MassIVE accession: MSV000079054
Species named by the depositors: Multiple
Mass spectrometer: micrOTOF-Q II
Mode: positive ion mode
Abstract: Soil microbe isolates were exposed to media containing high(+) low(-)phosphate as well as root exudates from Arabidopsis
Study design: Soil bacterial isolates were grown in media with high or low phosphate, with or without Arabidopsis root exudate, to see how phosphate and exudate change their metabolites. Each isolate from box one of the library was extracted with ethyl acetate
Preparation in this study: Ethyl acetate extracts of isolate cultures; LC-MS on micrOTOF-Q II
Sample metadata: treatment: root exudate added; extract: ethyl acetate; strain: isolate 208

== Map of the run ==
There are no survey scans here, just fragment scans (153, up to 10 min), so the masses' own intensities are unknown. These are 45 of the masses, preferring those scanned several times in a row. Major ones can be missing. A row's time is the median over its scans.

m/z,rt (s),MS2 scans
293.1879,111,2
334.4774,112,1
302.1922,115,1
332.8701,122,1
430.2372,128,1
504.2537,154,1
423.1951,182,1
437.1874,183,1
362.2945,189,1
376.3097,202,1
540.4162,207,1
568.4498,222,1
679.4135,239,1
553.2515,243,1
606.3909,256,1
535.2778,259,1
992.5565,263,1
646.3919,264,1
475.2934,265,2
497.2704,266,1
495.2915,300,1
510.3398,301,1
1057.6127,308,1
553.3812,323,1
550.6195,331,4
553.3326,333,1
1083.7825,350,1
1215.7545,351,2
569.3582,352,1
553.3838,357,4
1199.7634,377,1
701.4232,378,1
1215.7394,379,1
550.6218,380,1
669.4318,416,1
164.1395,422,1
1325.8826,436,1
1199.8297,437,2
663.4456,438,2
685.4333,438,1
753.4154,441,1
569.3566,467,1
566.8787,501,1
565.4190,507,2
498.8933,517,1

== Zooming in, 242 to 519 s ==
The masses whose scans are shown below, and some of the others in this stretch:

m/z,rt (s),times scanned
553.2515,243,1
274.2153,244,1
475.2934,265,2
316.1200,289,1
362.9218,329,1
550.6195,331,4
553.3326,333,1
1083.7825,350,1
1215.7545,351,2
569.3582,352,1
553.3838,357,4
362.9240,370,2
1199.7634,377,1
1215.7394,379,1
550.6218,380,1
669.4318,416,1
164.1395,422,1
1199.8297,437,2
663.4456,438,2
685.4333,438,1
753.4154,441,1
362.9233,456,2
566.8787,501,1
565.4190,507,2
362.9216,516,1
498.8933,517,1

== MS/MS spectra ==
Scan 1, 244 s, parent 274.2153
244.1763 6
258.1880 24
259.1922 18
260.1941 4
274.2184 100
Best ion formula, uncertain: C18H28NO+. Estimated probability 0.61.
Structure candidates for C18H27NO [M+H]+, most likely first:
5,7-ditert-butyl-2-propan-2-yl-1,3-benzoxazole, CC(C)c1nc2cc(C(C)(C)C)cc(C(C)(C)C)c2o1: 0.20
CC(C)(C)c1cc(C2=NCCC2)cc(C(C)(C)C)c1O (in silico): 0.05
not listed: 0.75

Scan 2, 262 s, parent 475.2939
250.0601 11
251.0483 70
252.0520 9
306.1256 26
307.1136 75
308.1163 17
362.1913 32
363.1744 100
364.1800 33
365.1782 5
[M+H]+ of C28H43O4P; best candidate, uncertain: bis(2,4-ditert-butylphenyl) hydrogen phosphate, CC(C)(C)c1ccc(OP(=O)(O)Oc2ccc(C(C)(C)C)cc2C(C)(C)C)c(C(C)(C)C)c1.

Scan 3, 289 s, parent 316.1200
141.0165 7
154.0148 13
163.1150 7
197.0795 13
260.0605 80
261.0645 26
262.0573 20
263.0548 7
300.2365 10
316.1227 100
Likely Bumetrizole, Cc1cc(-n2nc3ccc(Cl)cc3n2)c(O)c(C(C)(C)C)c1 (C17H18ClN3O, [M+H]+). A better scan would help confirm this. Estimated probability 0.78.
Structure candidates for C17H18ClN3O [M+H]+, most likely first:
Bumetrizole, Cc1cc(-n2nc3ccc(Cl)cc3n2)c(O)c(C(C)(C)C)c1: 0.78
not listed: 0.22

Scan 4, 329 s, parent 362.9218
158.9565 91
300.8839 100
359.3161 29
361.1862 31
Likely inorganic or metal-containing ion. Estimated probability 0.80.

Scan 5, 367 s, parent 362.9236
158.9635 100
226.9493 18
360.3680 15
Likely salt cluster ion. A better scan would help confirm this. Estimated probability 0.69.

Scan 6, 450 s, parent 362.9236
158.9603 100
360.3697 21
Likely salt cluster ion. Estimated probability 0.80.

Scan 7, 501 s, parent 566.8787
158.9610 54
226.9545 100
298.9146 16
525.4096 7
Likely inorganic or metal-containing ion. A better scan would help confirm this. Estimated probability 0.70.

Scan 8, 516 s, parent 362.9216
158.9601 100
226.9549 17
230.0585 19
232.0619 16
Likely inorganic or metal-containing ion. Estimated probability 0.80.

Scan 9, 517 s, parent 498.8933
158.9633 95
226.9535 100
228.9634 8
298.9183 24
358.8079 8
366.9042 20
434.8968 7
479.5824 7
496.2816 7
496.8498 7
Likely inorganic or metal-containing ion. Estimated probability 0.80.

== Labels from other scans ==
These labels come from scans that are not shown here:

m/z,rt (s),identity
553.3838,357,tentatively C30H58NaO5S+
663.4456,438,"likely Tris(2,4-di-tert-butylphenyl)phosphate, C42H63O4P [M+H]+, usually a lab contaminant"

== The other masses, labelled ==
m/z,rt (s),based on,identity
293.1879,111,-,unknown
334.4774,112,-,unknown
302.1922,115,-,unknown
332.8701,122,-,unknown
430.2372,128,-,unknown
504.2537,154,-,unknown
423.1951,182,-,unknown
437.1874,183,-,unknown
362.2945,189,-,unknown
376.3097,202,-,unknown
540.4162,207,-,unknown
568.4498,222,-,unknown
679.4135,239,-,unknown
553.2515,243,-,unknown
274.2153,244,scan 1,tentatively C18H28NO+
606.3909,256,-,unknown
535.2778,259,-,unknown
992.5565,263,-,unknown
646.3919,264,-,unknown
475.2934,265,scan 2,"tentatively bis(2,4-ditert-butylphenyl) hydrogen phosphate, C28H43O4P [M+H]+, usually a lab contaminant"
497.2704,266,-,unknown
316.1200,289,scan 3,"likely Bumetrizole, C17H18ClN3O [M+H]+, usually a lab contaminant"
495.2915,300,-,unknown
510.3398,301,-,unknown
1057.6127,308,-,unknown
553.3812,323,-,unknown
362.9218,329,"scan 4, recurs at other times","probably an inorganic or metal-containing ion (perhaps background, or a peak's tail)"
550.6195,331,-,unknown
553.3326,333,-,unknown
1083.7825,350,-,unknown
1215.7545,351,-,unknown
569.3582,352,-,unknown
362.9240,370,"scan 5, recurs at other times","probably a salt cluster ion (perhaps background, or a peak's tail)"
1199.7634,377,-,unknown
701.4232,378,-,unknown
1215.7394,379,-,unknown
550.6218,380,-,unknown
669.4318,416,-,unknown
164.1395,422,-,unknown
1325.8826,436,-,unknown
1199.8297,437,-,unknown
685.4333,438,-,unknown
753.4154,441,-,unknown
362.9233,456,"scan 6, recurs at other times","probably a salt cluster ion (perhaps background, or a peak's tail)"
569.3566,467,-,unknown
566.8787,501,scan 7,probably an inorganic or metal-containing ion
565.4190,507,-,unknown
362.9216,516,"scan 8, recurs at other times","probably an inorganic or metal-containing ion (perhaps background, or a peak's tail)"
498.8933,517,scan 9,probably an inorganic or metal-containing ion